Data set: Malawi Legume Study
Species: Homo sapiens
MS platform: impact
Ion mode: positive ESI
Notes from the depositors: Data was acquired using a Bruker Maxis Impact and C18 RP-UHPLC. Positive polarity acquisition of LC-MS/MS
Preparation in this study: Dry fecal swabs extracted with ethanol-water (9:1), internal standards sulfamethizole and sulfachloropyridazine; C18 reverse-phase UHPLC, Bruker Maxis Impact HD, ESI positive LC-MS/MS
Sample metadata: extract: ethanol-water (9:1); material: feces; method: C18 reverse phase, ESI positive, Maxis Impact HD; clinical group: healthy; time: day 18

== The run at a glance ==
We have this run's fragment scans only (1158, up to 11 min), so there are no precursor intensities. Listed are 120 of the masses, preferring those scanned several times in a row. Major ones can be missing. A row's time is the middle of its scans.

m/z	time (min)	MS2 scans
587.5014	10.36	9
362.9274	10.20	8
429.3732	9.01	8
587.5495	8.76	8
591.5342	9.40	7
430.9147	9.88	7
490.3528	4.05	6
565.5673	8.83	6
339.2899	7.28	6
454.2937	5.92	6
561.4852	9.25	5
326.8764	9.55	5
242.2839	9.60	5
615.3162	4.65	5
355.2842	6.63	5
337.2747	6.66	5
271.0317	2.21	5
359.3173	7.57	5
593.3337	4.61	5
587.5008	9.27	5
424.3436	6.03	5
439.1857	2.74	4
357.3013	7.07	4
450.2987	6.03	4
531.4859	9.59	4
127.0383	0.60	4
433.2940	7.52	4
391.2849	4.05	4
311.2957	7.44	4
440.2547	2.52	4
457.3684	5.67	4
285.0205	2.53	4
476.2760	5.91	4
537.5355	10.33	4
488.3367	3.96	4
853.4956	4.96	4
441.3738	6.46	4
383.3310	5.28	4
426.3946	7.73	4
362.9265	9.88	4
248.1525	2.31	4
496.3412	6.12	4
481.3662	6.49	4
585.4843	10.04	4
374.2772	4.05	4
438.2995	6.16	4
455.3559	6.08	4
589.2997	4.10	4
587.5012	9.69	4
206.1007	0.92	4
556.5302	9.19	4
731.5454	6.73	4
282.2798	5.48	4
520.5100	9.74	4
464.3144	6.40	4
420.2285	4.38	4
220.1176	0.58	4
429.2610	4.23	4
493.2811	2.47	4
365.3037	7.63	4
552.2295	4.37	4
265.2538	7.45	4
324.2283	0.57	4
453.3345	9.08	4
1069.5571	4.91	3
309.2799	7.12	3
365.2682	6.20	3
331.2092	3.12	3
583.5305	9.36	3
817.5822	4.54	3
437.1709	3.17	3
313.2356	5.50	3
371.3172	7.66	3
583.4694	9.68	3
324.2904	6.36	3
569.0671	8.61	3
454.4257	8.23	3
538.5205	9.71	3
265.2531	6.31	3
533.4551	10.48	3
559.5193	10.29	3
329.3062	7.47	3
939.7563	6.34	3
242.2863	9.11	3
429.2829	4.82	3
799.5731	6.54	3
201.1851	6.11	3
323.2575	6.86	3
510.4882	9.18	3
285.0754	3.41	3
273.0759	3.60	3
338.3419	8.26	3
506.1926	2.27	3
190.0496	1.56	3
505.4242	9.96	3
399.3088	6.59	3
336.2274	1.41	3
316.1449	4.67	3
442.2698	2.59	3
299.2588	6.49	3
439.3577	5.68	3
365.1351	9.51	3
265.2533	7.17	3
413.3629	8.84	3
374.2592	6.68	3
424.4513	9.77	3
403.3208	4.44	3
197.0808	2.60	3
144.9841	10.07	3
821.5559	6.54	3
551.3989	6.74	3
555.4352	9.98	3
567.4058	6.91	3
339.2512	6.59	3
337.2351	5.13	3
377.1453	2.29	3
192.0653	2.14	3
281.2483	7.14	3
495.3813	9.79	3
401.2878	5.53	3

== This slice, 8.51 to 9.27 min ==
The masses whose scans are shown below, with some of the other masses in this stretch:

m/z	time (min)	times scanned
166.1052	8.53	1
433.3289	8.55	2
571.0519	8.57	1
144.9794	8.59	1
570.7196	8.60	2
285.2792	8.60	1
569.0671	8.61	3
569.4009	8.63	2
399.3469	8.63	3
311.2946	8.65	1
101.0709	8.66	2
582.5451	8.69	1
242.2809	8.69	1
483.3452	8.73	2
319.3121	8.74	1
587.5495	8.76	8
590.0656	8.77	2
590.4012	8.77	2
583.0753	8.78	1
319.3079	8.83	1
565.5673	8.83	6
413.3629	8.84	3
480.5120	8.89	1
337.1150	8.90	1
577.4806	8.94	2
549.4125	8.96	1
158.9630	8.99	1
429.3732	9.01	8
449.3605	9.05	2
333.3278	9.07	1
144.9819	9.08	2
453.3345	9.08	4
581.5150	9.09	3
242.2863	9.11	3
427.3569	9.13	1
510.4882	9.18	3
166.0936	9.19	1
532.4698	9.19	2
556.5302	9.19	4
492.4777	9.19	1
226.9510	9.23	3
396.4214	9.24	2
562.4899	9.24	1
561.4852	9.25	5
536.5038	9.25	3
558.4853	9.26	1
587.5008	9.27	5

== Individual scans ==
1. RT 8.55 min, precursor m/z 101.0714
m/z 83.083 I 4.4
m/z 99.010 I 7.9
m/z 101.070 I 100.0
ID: Best ion formula, uncertain: C4H9N2O+.

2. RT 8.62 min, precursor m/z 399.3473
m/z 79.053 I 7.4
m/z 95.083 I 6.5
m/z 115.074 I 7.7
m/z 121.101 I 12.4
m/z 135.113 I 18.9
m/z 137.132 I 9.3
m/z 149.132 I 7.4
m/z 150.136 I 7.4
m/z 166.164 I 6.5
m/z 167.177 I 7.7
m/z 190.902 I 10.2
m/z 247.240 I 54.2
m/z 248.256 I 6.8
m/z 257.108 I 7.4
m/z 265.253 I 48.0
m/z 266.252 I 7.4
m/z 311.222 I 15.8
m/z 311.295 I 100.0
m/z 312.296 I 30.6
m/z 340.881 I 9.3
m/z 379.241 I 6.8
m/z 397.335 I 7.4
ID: C24H47O4+; most likely C24H46O4 as [M+H]+. No structure assigned. Confidence 0.71. Likely class: Fatty Acyls.
Possible structures for C24H46O4 [M+H]+ (probability): 2,2-bis(hydroxymethyl)butyl (Z)-octadec-9-enoate, CCCCCCCCC=CCCCCCCCC(=O)OCC(CC)(CO)CO 0.19 | 2-(2-ethenoxyethoxy)ethyl octadecanoate, C=COCCOCCOC(=O)CCCCCCCCCCCCCCCCC 0.08 | butyl 12-acetyloxyoctadecanoate, CCCCCCC(CCCCCCCCCCC(=O)OCCCC)OC(C)=O 0.04 | not listed 0.69
Assigned peaks: 311.295 C20H39O2+ (loss of C4H8O2) | 265.253 C18H33O+ | 149.132 C11H17+ | 137.132 C10H17+ | 121.101 C9H13+ | 115.074 C6H11O2+ | 79.053 C6H7+

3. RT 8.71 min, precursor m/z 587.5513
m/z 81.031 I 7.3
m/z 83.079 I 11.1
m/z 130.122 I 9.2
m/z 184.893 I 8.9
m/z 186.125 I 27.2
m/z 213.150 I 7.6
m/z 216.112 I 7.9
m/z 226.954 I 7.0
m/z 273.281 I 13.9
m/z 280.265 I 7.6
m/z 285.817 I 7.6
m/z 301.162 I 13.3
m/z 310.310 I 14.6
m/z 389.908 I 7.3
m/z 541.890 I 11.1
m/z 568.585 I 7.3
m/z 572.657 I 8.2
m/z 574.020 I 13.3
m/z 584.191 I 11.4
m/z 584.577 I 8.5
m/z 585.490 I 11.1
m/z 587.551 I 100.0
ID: Best ion formula, uncertain: C36H72N2NaO2+. This ion alone may not settle the call.

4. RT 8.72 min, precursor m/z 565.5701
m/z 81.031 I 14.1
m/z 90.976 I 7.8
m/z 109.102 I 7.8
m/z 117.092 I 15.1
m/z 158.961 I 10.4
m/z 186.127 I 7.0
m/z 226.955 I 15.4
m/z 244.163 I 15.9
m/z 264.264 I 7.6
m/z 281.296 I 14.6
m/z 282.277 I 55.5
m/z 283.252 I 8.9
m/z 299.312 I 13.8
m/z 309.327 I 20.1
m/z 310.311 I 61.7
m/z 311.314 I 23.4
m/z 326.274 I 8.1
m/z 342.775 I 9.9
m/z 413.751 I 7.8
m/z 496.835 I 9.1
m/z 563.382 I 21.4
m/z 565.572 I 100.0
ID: By mass alone: 117.092 C6H13O2+, 109.102 C8H13+.

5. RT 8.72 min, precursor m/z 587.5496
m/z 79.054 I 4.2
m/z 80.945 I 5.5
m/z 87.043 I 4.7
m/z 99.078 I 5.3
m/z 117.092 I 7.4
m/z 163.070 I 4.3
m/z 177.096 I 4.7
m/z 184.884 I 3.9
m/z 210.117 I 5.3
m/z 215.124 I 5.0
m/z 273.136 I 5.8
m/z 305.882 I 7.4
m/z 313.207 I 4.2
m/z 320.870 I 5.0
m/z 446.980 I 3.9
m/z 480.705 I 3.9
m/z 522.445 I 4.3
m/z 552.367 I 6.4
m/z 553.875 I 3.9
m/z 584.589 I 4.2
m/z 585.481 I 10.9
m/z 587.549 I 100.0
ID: Best ion formula, uncertain: C36H72N2NaO2+. This ion alone may not settle the call.

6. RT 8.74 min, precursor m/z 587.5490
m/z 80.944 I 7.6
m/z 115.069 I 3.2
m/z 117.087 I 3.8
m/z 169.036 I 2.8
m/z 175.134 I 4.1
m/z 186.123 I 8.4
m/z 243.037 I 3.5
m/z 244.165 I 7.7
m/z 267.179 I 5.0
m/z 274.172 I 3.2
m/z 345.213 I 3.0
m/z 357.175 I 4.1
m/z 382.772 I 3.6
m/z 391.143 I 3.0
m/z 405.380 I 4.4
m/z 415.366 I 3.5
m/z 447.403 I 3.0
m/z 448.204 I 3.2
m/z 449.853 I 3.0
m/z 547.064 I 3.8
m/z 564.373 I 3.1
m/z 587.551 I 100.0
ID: Best ion formula, uncertain: C36H72N2NaO2+. This ion alone may not settle the call.

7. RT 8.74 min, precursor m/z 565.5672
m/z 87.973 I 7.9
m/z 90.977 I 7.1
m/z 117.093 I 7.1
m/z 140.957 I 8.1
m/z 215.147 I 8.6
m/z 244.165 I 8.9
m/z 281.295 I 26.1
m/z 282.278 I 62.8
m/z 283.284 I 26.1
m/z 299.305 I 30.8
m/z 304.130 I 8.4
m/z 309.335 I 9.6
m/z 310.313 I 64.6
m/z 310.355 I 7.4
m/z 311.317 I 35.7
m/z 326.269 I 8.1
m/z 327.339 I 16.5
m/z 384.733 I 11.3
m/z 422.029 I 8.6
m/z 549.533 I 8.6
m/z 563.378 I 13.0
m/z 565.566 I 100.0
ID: Best ion formula, uncertain: C36H73N2O2+. Confidence 0.74.
Possible structures for C36H72N2O2 [M+H]+ (probability): N-[2-(hexadecanoylamino)ethyl]octadecanamide, CCCCCCCCCCCCCCCCCC(=O)NCCNC(=O)CCCCCCCCCCCCCCC 0.31 | N-[4-(hexadecanoylamino)butyl]hexadecanamide, CCCCCCCCCCCCCCCC(=O)NCCCCNC(=O)CCCCCCCCCCCCCCC 0.11 | not listed 0.58
Assigned peaks: 565.566 precursor | 549.533 C35H69N2O2+ (loss of CH4) | 327.339 C20H43N2O+ | 310.313 C20H40NO+ | 299.305 C18H39N2O+ | 282.278 C18H36NO+ | 281.295 C18H37N2+

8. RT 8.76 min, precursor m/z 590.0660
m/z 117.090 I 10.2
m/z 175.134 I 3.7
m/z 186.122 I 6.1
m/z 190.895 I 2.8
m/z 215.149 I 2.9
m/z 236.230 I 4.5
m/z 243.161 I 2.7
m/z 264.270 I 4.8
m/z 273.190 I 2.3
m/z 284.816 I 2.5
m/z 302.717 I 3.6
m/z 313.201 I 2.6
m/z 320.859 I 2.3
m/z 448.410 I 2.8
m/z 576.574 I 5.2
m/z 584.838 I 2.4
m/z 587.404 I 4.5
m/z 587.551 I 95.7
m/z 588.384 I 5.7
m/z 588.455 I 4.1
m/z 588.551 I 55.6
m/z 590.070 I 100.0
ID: Reads as inorganic or metal-containing ion. This scan alone may not settle the call. Confidence 0.78.

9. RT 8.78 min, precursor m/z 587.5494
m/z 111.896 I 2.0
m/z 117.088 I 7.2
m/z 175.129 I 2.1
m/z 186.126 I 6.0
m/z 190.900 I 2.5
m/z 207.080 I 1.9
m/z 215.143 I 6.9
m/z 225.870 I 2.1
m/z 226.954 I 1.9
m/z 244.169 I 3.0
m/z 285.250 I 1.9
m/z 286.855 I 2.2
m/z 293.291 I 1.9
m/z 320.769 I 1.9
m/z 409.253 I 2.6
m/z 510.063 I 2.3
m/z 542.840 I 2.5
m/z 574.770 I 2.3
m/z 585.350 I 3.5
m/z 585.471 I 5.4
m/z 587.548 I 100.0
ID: Best ion formula, uncertain: C36H72N2NaO2+. This ion alone may not settle the call.

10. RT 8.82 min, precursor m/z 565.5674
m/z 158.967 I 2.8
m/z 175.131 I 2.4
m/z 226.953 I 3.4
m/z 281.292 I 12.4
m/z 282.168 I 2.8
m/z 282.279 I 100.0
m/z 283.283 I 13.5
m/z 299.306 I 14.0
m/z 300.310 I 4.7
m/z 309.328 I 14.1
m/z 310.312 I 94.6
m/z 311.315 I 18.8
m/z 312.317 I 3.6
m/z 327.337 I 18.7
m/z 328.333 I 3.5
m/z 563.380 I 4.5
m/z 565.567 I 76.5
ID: Likely N-[2-(hexadecanoylamino)ethyl]octadecanamide, CCCCCCCCCCCCCCCCCC(=O)NCCNC(=O)CCCCCCCCCCCCCCC or a close isomer (C36H72N2O2, [M+H]+). Confidence 0.72.
Assigned peaks: 565.567 precursor | 327.337 C20H43N2O+ | 310.312 C20H40NO+ | 309.328 C20H41N2+ | 299.306 C18H39N2O+ | 282.279 C18H36NO+

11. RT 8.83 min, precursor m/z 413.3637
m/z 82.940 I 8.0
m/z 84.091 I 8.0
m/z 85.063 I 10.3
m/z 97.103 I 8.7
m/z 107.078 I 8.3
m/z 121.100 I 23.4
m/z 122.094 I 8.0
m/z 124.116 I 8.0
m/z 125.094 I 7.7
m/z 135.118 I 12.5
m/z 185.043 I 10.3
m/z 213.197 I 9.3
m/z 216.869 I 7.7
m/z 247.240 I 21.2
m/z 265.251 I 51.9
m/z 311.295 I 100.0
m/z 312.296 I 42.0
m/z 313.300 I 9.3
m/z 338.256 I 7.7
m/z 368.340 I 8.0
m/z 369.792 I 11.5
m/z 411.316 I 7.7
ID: Best ion formula, uncertain: C25H49O4+. Confidence 0.82. Likely class: Fatty Acyls.
Possible structures for C25H48O4 [M+H]+ (probability): 2-(2-prop-2-enoxyethoxy)ethyl octadecanoate, C=CCOCCOCCOC(=O)CCCCCCCCCCCCCCCCC 0.14 | CCCCCCCCC=CCCCCCCCC(=O)OCC(CO)(CO)CCC (in silico) 0.04 | not listed 0.82
Assigned peaks: 311.295 C20H39O2+ | 265.251 C18H33O+ | 135.118 C10H15+ | 121.100 C9H13+ | 85.063 C5H9O+

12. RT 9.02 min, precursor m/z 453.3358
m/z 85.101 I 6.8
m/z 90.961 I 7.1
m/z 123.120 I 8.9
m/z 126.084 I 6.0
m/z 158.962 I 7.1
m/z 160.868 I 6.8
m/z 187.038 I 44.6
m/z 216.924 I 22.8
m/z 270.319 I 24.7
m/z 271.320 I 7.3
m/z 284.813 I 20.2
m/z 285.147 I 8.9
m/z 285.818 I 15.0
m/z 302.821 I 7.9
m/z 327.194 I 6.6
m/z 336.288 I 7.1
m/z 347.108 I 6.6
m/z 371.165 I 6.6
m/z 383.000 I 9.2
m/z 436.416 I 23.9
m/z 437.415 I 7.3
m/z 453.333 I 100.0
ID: Best ion formula, uncertain: C30H45O3+.

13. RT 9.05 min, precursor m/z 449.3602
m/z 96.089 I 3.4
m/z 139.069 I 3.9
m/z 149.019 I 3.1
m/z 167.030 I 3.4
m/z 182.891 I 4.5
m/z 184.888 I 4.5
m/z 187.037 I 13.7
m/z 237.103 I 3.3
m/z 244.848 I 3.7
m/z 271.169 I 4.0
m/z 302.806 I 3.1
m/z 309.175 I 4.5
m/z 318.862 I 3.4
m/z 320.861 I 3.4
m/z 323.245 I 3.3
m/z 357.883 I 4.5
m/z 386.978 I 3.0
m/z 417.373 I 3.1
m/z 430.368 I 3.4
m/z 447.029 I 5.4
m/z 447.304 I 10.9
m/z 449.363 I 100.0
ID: Best ion formula, uncertain: C26H50NaO4+. This ion alone may not settle the call.

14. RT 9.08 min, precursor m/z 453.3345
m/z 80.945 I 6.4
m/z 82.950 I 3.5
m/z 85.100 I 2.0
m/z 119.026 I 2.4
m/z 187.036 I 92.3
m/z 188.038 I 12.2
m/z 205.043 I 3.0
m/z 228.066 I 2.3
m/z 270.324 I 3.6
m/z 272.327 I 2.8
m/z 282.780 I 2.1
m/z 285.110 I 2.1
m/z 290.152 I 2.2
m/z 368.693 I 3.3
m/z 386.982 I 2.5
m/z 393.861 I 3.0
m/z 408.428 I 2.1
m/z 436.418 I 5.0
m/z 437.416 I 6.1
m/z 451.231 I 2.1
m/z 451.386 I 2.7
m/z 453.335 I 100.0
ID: Best ion formula, uncertain: C30H45O3+. This scan alone may not settle the call. Much of the strong signal is not assigned to this ion.

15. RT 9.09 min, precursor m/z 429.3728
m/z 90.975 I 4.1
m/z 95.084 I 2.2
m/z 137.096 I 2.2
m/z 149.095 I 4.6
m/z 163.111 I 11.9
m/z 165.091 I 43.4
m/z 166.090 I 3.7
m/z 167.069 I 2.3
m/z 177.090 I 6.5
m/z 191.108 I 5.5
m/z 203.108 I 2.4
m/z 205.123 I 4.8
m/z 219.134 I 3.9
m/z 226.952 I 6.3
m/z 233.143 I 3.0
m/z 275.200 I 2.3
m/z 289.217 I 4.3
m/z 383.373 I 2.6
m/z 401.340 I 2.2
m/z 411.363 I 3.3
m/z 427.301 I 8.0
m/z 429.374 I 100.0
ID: C29H49O2+; most likely C29H48O2 as [M+H]+. No structure assigned. Confidence 0.85. Likely class: Prenol lipids.
Possible structures for C29H48O2 [M+H]+ (probability): Cc1c(C)c2c(c(C)c1O)CCC(C)(C=CCC(C)CCCC(C)CCCC(C)C)O2 0.25 | Cc1c(C)c2c(c(C)c1O)CCC(C)(CCCC(C)CCCC(C)CCC1CC1C)O2 0.04 | C=C(C)C(CCC(C)CCCC(C)C)CCC1(C)CCc2c(C)c(O)c(C)c(C)c2O1 0.03 | not listed 0.68
Assigned peaks: 429.374 precursor | 411.363 C29H47O+ (loss of H2O) | 401.340 C27H45O2+ (loss of C2H4) | 289.217 C19H29O2+ | 275.200 C18H27O2+ | 205.123 C13H17O2+ | 203.108 C13H15O2+ | 177.090 C11H13O2+ | 165.091 C10H13O2+ | 163.111 C11H15O+ | 149.095 C10H13O+ | 137.096 C9H13O+

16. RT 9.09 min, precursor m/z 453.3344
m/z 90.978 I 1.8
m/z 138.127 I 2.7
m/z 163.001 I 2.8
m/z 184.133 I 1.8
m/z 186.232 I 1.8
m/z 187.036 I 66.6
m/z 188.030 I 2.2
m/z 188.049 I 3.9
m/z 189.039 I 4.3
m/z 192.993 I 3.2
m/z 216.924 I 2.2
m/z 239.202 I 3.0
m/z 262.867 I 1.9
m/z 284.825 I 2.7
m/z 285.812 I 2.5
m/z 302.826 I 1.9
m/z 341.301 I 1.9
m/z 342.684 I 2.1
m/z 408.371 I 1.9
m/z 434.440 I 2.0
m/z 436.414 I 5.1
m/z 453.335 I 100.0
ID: Best ion formula, uncertain: C30H45O3+. This scan alone may not settle the call.

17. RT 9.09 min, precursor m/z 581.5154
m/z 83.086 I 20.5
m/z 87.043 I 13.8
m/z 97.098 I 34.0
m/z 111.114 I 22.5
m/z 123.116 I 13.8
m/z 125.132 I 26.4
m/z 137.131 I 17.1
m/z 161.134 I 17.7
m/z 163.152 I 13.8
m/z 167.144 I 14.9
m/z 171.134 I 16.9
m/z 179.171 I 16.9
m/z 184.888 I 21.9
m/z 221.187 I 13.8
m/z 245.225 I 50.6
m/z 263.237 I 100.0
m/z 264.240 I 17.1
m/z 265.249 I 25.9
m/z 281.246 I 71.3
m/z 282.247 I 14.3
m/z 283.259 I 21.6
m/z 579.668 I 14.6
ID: Best ion formula, uncertain: C36H69O5+. Confidence 0.83.
Assigned peaks: 281.246 C18H33O2+ | 263.237 C18H31O+ | 245.225 C18H29+ | 167.144 C11H19O+ | 137.131 C10H17+ | 125.132 C9H17+ | 123.116 C9H15+ | 87.043 C4H7O2+ | 83.086 C6H11+

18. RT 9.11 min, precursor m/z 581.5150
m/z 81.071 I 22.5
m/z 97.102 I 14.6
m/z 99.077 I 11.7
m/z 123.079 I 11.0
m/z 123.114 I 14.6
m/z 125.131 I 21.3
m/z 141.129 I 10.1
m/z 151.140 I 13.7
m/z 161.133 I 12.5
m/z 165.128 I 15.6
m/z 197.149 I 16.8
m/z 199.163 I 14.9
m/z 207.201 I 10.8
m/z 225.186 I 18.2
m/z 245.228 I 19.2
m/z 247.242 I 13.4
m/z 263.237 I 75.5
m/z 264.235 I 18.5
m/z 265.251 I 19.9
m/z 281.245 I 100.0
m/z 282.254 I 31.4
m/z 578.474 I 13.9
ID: C36H69O5+; most likely C36H68O5 as [M+H]+. No structure assigned. Confidence 0.96. Likely class: Fatty Acyls.
Possible structures for C36H68O5 [M+H]+ (probability): 12-(12-hydroxyoctadecanoyloxy)octadec-9-enoic acid, CCCCCCC(O)CCCCCCCCCCC(=O)OC(CC=CCCCCCCCC(=O)O)CCCCCC 0.24 | 10-[(E)-17-carboxyheptadec-6-en-9-yl]oxyoctadecanoic acid, CCCCCC=CCC(CCCCCCCCC(=O)O)OC(CCCCCCCC)CCCCCCCCC(=O)O 0.07 | [(Z,12R)-12-hydroxyoctadec-9-enoyl] 12-hydroxyoctadecanoate, CCCCCCC(O)CC=CCCCCCCCC(=O)OC(=O)CCCCCCCCCCC(O)CCCCCC 0.05 | CCCCCCCCC=CCCCCCCCC(=O)OC(CCCCCCCC(=O)O)C(O)CCCCCCCC (in silico) 0.03 | not listed 0.61
Assigned peaks: 281.245 C18H33O2+ | 265.251 C18H33O+ | 263.237 C18H31O+ | 247.242 C18H31+ | 225.186 C14H25O2+ | 165.128 C11H17O+ | 161.133 C12H17+ | 97.102 C7H13+ | 81.071 C6H9+

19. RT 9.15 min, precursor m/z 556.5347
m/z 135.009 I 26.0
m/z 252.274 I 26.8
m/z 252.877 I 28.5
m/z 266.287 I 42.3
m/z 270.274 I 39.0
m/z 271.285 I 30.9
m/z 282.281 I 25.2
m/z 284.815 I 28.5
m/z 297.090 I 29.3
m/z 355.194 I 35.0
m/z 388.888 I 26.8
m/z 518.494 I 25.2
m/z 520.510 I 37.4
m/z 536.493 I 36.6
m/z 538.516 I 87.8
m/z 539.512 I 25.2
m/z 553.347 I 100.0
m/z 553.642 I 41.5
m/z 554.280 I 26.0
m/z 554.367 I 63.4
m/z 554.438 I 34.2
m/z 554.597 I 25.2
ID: The ion is C34H70NO4+. This scan alone may not settle the call.

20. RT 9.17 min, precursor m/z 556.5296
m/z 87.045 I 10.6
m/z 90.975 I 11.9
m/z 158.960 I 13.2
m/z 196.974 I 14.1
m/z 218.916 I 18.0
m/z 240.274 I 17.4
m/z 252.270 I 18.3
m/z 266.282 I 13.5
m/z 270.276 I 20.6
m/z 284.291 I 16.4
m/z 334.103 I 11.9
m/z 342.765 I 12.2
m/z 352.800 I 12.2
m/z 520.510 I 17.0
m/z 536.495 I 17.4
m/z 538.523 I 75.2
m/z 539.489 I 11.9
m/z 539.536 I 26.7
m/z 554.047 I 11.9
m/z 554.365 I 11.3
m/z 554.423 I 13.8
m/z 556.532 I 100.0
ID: The ion is C34H70NO4+.

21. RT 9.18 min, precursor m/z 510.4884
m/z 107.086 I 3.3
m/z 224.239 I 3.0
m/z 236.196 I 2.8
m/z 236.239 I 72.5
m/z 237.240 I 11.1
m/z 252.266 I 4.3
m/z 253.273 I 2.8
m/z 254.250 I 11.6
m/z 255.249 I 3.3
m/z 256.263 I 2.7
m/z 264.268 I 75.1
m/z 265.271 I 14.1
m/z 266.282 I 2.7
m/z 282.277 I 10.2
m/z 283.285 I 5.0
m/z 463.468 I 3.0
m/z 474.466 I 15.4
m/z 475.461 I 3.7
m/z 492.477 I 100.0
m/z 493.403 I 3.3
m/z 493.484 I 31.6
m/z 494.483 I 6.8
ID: Cer 32:1;O2, C32H63NO3, [M+H]+; ceramide by its class-specific fragments. Only the total of carbons and double bonds is known.
Assigned peaks: 492.477 C32H62NO2+ (loss of H2O) | 474.466 C32H60NO+ (loss of 2 H2O) | 282.277 C18H36NO+ | 264.268 C18H34N+ | 254.250 C16H32NO+ | 236.239 C16H30N+

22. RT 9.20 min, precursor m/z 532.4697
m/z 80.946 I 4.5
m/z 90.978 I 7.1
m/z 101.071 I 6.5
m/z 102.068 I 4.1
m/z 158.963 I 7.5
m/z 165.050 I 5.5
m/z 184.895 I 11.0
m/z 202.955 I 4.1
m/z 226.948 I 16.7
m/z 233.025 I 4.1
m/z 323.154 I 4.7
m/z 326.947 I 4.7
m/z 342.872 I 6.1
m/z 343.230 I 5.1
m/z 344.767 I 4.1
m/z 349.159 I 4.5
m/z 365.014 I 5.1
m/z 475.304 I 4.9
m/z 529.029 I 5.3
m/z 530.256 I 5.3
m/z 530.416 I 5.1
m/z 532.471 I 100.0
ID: Appears at about the same time as scan 21, and the two masses fit one molecule, C32H63NO3, as [M+H]+ there and [M+Na]+ here. That would make the ion C32H63NNaO3+.

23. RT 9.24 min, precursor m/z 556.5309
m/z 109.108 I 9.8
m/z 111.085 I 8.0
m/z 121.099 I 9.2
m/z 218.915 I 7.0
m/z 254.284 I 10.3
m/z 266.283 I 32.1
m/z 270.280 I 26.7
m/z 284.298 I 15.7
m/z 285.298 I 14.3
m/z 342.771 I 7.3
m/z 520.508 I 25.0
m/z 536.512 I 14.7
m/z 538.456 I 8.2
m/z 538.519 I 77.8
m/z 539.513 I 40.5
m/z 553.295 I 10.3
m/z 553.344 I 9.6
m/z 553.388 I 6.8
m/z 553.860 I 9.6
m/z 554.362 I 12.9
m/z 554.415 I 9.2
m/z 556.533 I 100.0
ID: Likely the lipid Cer 34:0;O3 (C34H69NO4, [M+H]+).

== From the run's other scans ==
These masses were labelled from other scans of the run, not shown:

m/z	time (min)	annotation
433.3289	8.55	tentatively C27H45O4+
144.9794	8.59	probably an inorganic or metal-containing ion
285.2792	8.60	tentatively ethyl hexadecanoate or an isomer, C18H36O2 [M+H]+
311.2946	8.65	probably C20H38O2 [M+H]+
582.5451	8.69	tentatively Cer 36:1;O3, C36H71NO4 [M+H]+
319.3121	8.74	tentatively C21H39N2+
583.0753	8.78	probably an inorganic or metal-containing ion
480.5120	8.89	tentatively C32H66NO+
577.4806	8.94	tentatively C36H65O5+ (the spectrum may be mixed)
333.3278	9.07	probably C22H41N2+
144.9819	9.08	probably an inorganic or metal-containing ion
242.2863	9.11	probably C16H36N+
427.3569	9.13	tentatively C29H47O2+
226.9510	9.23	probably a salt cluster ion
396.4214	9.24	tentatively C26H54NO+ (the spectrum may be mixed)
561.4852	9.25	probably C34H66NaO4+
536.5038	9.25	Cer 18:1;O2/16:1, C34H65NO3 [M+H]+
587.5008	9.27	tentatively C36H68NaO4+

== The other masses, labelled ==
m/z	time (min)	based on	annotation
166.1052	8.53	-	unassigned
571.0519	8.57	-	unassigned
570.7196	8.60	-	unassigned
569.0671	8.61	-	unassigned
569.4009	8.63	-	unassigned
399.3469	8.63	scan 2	probably C24H46O4 [M+H]+
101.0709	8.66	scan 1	tentatively C4H9N2O+
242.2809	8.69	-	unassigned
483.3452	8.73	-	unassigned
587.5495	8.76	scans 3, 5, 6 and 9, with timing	probably [M+Na]+ of the molecule that gives 565.5673 (likely N-[2-(hexadecanoylamino)ethyl]octadecanamide or an isomer), usually a lab contaminant
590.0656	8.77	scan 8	probably an inorganic or metal-containing ion
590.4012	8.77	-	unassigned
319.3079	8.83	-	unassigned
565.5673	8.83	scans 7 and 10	likely N-[2-(hexadecanoylamino)ethyl]octadecanamide or an isomer, C36H72N2O2 [M+H]+, usually a lab contaminant
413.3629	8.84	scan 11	tentatively C25H49O4+
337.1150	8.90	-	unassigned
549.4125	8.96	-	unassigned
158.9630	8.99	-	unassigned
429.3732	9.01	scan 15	probably C29H48O2 [M+H]+
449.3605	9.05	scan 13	tentatively C26H50NaO4+
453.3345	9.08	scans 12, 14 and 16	tentatively C30H45O3+
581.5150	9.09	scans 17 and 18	probably C36H68O5 [M+H]+
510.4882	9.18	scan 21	Cer 32:1;O2, C32H63NO3 [M+H]+
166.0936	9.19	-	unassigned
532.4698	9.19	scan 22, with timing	probably [M+Na]+ of the molecule that gives 510.4882 (Cer 32:1;O2)
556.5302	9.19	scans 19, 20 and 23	likely Cer 34:0;O3, C34H69NO4 [M+H]+
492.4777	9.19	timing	probably [M+H-H2O]+ of the molecule that gives 510.4882 (Cer 32:1;O2)
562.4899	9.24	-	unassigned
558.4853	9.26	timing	probably [M+Na]+ of the molecule that gives 536.5038 (Cer 18:1;O2/16:1)

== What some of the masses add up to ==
- At 8.83 min, 2 masses probably come from one molecule, likely N-[2-(hexadecanoylamino)ethyl]octadecanamide or an isomer (C36H72N2O2), usually a lab contaminant: 565.5673 [M+H]+ and 587.5495 [M+Na]+.
- At 9.18 min, 3 masses probably come from one molecule, Cer 32:1;O2 (C32H63NO3): 510.4882 [M+H]+, 532.4698 [M+Na]+ and 492.4777 [M+H-H2O]+.
- At 9.25 min, 2 masses probably come from one molecule, Cer 18:1;O2/16:1 (C34H65NO3): 536.5038 [M+H]+ and 558.4853 [M+Na]+.